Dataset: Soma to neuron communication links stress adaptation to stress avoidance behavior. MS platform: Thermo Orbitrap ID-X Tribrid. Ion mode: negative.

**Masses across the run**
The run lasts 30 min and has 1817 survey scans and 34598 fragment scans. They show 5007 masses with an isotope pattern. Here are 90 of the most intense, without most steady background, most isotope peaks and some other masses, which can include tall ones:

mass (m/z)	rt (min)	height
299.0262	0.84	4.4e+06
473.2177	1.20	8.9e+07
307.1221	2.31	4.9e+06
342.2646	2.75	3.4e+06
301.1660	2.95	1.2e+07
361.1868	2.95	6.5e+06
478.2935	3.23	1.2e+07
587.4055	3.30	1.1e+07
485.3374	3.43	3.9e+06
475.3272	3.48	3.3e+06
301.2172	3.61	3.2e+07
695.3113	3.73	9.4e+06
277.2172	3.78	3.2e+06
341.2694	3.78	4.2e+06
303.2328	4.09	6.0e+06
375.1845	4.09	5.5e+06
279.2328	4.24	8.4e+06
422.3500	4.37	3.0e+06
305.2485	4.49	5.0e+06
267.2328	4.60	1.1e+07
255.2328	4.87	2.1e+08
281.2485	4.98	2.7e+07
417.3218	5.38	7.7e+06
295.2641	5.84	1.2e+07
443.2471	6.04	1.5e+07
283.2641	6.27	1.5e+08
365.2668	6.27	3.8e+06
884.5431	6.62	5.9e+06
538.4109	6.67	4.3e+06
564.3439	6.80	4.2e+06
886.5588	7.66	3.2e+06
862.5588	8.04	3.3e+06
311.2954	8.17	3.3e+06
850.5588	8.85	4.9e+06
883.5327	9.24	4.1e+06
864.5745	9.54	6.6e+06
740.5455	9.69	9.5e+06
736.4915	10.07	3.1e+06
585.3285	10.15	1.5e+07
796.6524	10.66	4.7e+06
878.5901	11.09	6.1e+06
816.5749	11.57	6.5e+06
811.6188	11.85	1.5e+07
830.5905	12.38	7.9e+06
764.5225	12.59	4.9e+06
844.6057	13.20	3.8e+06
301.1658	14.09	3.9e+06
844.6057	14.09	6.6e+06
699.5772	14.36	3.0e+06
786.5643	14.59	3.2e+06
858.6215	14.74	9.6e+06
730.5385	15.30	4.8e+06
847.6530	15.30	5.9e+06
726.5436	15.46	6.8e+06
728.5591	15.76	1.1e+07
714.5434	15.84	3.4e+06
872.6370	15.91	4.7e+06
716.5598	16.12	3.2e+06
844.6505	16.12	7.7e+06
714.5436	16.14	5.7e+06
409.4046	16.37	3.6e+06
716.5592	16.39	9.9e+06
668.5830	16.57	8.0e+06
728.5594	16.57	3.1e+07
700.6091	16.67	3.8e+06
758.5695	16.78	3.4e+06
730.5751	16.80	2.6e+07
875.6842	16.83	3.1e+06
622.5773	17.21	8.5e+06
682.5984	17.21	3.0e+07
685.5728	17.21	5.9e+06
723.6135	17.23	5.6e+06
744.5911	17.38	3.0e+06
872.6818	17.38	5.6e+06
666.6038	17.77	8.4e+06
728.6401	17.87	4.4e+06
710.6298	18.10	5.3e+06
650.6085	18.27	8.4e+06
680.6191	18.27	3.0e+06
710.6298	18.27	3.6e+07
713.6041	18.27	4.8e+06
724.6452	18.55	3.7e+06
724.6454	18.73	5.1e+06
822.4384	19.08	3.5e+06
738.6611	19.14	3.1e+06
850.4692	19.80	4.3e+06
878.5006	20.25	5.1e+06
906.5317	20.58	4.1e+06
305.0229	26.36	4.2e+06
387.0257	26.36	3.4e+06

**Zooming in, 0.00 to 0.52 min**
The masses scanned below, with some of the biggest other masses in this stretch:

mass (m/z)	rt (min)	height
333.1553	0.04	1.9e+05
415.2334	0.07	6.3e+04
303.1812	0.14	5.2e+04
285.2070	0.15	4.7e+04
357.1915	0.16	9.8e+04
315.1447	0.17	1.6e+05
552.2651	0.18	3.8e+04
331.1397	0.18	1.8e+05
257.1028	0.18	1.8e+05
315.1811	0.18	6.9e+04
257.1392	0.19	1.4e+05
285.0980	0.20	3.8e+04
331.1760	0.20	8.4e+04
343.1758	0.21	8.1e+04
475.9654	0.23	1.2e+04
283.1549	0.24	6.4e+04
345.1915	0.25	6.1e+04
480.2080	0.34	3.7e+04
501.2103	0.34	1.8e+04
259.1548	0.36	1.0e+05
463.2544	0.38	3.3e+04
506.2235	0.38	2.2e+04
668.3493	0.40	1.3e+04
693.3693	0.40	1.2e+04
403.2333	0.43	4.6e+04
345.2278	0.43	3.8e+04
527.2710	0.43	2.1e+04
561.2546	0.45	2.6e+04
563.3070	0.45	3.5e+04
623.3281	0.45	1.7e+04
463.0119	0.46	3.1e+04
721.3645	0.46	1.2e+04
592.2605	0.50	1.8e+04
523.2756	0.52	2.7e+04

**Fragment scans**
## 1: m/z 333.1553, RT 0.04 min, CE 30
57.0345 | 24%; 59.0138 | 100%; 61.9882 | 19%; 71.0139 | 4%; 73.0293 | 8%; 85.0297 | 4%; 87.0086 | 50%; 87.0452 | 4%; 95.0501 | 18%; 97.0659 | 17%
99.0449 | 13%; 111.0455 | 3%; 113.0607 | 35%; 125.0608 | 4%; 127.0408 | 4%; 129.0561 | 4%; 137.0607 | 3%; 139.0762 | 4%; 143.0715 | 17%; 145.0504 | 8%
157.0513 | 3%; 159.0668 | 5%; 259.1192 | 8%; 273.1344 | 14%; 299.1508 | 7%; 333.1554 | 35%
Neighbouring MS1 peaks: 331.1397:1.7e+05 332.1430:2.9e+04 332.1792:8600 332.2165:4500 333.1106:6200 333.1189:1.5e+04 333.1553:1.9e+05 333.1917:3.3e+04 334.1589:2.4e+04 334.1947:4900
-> The ion is C15H25O8-. Confidence 0.93.
Peak assignments: 57.0345 C3H5O- | 59.0138 C2H3O2- | 71.0139 C3H3O2- | 73.0293 C3H5O2- | 87.0086 C3H3O3- | 95.0501 C6H7O- | 97.0659 C6H9O- | 99.0449 C5H7O2- | 113.0607 C6H9O2- | 129.0561 C6H9O3- | 143.0715 C7H11O3- loss of C8H14O5 | 145.0504 C6H9O4- loss of C9H16O4 | 159.0668 C7H11O4- loss of C8H14O4 | 259.1192 C12H19O6- loss of C3H6O2 | 273.1344 C13H21O6- loss of C2H4O2 | 333.1554 C15H25O8- (precursor)

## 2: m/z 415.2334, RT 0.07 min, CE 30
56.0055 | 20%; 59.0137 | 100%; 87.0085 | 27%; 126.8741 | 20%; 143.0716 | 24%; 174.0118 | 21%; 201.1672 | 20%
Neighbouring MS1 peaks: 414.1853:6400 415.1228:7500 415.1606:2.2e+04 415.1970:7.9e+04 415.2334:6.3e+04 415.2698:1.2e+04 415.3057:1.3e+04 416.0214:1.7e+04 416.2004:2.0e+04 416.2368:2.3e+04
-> The ion is C21H35O8-. Confidence 0.98.
Peak assignments: 59.0137 C2H3O2- | 87.0085 C3H3O3- | 143.0716 C7H11O3-

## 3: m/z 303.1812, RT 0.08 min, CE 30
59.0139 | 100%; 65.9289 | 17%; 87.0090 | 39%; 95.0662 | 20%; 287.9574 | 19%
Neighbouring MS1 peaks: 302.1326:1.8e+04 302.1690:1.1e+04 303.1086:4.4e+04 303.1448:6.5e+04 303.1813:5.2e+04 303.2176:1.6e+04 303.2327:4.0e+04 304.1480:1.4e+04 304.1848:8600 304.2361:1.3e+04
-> The ion is C15H27O6-. Confidence 0.91.
Peak assignments: 59.0139 C2H3O2- | 87.0090 C3H3O3-

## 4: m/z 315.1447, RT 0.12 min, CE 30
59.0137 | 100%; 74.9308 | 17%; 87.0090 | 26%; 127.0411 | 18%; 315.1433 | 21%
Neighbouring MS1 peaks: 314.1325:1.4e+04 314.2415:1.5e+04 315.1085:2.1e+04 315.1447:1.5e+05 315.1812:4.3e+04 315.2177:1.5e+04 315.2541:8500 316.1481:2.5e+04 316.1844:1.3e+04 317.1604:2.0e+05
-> The ion is C15H23O7-. Confidence 0.92.
Peak assignments: 59.0137 C2H3O2- | 87.0090 C3H3O3- | 315.1433 C15H23O7- (precursor)

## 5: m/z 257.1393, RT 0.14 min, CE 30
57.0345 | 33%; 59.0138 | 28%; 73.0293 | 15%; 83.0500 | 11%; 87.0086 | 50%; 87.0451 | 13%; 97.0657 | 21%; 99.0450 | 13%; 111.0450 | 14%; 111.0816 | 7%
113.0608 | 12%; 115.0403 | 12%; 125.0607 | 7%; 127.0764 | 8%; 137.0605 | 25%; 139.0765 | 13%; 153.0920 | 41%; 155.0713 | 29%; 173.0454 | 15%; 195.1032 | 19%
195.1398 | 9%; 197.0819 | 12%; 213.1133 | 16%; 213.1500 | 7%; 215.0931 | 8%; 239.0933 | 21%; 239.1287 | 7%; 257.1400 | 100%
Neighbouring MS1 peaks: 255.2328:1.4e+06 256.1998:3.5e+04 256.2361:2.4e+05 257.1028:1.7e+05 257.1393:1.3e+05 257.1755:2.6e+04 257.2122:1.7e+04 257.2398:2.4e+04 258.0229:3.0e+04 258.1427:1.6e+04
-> The ion is C13H21O5-. Confidence 0.91.
Peak assignments: 57.0345 C3H5O- | 59.0138 C2H3O2- loss of C11H18O3 | 73.0293 C3H5O2- loss of C10H16O3 | 83.0500 C5H7O- loss of C8H14O4 | 87.0086 C3H3O3- loss of C10H18O2 | 87.0451 C4H7O2- loss of C9H14O3 | 97.0657 C6H9O- loss of C7H12O4 | 99.0450 C5H7O2- loss of C8H14O3 | 111.0450 C6H7O2- loss of C7H14O3 | 111.0816 C7H11O- loss of C6H10O4 | 113.0608 C6H9O2- loss of C7H12O3 | 115.0403 C5H7O3- loss of C8H14O2 | 125.0607 C7H9O2- loss of C6H12O3 | 127.0764 C7H11O2- loss of C6H10O3 | 137.0605 C8H9O2- loss of C5H12O3 | 139.0765 C8H11O2- loss of C5H10O3 | 153.0920 C9H13O2- loss of C4H8O3 | 155.0713 C8H11O3- loss of C5H10O2 | 173.0454 C7H9O5- loss of C6H12 | 195.1032 C11H15O3- loss of C2H6O2 | 195.1398 C12H19O2- loss of CH2O3 | 197.0819 C10H13O4- loss of C3H8O | 213.1133 C11H17O4- loss of C2H4O | 213.1500 C12H21O3- loss of CO2 | 215.0931 C10H15O5- loss of C3H6 | 239.1287 C13H19O4- loss of H2O | 257.1400 C13H21O5- (precursor)

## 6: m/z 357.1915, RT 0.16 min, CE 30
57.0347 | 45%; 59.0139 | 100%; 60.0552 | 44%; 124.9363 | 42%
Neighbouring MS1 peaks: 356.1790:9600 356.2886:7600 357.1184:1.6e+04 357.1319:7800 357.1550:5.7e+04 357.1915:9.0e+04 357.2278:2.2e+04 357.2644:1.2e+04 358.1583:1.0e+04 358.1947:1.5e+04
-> The ion is C18H29O7-. Confidence 0.93.
Peak assignments: 57.0347 C3H5O- | 59.0139 C2H3O2-

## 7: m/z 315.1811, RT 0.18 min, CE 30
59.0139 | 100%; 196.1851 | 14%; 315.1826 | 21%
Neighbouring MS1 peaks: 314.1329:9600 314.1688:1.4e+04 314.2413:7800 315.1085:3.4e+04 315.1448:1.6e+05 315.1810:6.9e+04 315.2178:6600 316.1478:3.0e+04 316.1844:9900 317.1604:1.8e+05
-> The ion is C16H27O6-. This scan alone may not settle the call. Confidence 0.96. The spectrum may be mixed.
Peak assignments: 59.0139 C2H3O2- | 315.1826 C16H27O6- (precursor)

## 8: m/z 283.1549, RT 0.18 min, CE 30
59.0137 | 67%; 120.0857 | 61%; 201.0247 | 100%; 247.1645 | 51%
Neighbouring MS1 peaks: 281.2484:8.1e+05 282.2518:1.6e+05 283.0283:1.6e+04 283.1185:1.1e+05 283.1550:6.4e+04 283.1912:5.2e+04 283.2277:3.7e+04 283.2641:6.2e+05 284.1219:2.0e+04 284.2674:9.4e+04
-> Best ion formula, uncertain: C15H23O5-. This scan alone may not settle the call. The spectrum may be mixed.

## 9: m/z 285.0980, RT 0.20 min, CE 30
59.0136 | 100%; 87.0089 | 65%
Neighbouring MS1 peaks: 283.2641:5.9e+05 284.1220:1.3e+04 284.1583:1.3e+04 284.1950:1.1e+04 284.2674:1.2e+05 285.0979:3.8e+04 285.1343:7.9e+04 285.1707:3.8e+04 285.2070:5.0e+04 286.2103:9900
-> The ion is C13H17O7-. Confidence 0.92.
Peak assignments: 59.0136 C2H3O2- | 87.0089 C3H3O3- loss of C10H14O4

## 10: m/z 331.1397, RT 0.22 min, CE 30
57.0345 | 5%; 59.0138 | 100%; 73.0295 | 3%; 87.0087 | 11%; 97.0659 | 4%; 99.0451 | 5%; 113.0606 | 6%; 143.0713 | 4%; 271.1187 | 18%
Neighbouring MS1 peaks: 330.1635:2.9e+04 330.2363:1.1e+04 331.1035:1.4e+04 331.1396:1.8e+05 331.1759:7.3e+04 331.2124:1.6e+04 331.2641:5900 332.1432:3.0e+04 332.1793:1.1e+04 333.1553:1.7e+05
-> The ion is C15H23O8-. Confidence 1.00.
Peak assignments: 57.0345 C3H5O- | 59.0138 C2H3O2- | 87.0087 C3H3O3- | 99.0451 C5H7O2- | 113.0606 C6H9O2- | 143.0713 C7H11O3- loss of C8H12O5 | 271.1187 C13H19O6- loss of C2H4O2

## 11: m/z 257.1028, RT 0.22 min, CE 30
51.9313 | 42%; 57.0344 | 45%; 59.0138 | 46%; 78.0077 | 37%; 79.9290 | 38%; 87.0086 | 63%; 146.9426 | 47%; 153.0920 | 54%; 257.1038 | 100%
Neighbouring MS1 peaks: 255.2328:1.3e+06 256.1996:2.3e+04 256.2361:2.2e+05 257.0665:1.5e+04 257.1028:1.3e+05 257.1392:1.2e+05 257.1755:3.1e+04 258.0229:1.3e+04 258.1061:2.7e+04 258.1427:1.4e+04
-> The ion is C12H17O6-. Confidence 0.99.
Peak assignments: 57.0344 C3H5O- | 59.0138 C2H3O2- loss of C10H14O4 | 87.0086 C3H3O3- loss of C9H14O3 | 153.0920 C9H13O2- loss of C3H4O4 | 257.1038 C12H17O6- (precursor)

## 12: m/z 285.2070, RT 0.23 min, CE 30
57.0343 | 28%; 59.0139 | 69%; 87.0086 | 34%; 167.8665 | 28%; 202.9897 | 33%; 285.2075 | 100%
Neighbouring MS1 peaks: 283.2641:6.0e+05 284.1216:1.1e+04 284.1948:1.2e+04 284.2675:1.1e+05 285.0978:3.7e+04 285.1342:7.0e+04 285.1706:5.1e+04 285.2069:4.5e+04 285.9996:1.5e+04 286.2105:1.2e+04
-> The ion is C16H29O4-. Confidence 0.94.
Peak assignments: 57.0343 C3H5O- | 59.0139 C2H3O2- | 87.0086 C3H3O3- loss of C13H26O | 285.2075 C16H29O4- (precursor)

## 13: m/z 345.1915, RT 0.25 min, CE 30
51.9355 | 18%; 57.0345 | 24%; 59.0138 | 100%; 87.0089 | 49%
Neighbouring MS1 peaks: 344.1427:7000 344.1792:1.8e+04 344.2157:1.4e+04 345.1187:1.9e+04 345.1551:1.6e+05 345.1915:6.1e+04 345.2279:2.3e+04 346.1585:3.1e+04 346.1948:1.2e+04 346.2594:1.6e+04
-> The ion is C17H29O7-. Confidence 0.98.
Peak assignments: 57.0345 C3H5O- | 59.0138 C2H3O2- | 87.0089 C3H3O3-

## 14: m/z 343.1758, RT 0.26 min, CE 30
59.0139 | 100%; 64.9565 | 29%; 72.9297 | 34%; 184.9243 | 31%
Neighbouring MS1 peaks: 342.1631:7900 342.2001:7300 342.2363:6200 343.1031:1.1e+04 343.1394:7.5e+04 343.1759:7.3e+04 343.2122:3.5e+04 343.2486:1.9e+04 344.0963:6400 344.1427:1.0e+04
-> The ion is C17H27O7-. Confidence 0.91.
Peak assignments: 59.0139 C2H3O2-

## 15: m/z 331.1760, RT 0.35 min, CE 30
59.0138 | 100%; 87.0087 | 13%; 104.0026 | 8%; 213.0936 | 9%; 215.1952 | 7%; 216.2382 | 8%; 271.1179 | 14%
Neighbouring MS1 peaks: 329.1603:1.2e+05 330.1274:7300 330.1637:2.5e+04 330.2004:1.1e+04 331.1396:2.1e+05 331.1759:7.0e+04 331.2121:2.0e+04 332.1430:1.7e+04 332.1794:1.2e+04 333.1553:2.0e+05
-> The ion is C16H27O7-. Confidence 0.98.
Peak assignments: 59.0138 C2H3O2- | 87.0087 C3H3O3- | 271.1179 C13H19O6- loss of C3H8O

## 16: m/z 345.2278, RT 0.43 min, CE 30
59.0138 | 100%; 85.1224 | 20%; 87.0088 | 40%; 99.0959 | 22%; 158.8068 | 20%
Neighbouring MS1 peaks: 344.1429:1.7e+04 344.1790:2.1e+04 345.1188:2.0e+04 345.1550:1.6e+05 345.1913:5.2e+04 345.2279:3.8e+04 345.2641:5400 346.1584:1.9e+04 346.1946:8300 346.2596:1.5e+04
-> The ion is C18H33O6-. Confidence 0.97.
Peak assignments: 59.0138 C2H3O2- | 87.0088 C3H3O3-

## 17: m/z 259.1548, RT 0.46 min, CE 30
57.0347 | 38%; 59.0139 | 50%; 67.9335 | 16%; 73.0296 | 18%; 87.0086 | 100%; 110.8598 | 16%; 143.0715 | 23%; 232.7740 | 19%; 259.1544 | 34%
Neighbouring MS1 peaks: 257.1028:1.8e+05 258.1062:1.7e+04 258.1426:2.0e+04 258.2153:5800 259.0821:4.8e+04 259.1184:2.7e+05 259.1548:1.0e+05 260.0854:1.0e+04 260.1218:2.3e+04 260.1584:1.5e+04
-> The ion is C13H23O5-. Confidence 1.00.
Peak assignments: 57.0347 C3H5O- | 59.0139 C2H3O2- | 73.0296 C3H5O2- loss of C10H18O3 | 87.0086 C3H3O3- loss of C10H20O2 | 143.0715 C7H11O3- loss of C6H12O2 | 259.1544 C13H23O5- (precursor)

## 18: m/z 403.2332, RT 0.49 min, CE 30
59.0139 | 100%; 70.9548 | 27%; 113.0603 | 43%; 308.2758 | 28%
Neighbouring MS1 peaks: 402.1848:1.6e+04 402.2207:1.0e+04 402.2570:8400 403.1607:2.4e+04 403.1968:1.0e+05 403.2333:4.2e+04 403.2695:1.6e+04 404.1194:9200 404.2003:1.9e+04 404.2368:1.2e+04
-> The ion is C20H35O8-. Confidence 0.96.
Peak assignments: 59.0139 C2H3O2- | 113.0603 C6H9O2-

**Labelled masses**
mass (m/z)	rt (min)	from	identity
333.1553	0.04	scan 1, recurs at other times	C15H25O8- (perhaps background, or a peak's tail)
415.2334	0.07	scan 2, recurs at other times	C21H35O8- (perhaps background, or a peak's tail)
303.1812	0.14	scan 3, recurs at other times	C15H27O6- (perhaps background, or a peak's tail)
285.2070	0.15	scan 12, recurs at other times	C16H29O4- (perhaps background, or a peak's tail)
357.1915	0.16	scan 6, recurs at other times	C18H29O7- (perhaps background, or a peak's tail)
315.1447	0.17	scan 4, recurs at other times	C15H23O7- (perhaps background, or a peak's tail)
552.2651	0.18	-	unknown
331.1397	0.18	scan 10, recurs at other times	C15H23O8- (perhaps background, or a peak's tail)
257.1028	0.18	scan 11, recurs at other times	C12H17O6- (perhaps background, or a peak's tail)
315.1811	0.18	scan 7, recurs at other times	probably C16H27O6- (the spectrum may be mixed) (perhaps background, or a peak's tail)
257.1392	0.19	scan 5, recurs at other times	C13H21O5- (perhaps background, or a peak's tail)
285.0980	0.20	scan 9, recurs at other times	C13H17O7- (perhaps background, or a peak's tail)
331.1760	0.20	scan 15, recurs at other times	C16H27O7- (perhaps background, or a peak's tail)
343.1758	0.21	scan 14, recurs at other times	C17H27O7- (perhaps background, or a peak's tail)
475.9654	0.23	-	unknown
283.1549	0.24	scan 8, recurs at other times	tentatively C15H23O5- (the spectrum may be mixed) (perhaps background, or a peak's tail)
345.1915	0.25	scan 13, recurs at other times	C17H29O7- (perhaps background, or a peak's tail)
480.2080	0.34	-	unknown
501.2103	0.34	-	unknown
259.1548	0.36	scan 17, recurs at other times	C13H23O5- (perhaps background, or a peak's tail)
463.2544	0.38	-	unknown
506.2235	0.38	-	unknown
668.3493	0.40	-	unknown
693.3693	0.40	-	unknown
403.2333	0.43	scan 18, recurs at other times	C20H35O8- (perhaps background, or a peak's tail)
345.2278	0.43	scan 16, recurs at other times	C18H33O6- (perhaps background, or a peak's tail)
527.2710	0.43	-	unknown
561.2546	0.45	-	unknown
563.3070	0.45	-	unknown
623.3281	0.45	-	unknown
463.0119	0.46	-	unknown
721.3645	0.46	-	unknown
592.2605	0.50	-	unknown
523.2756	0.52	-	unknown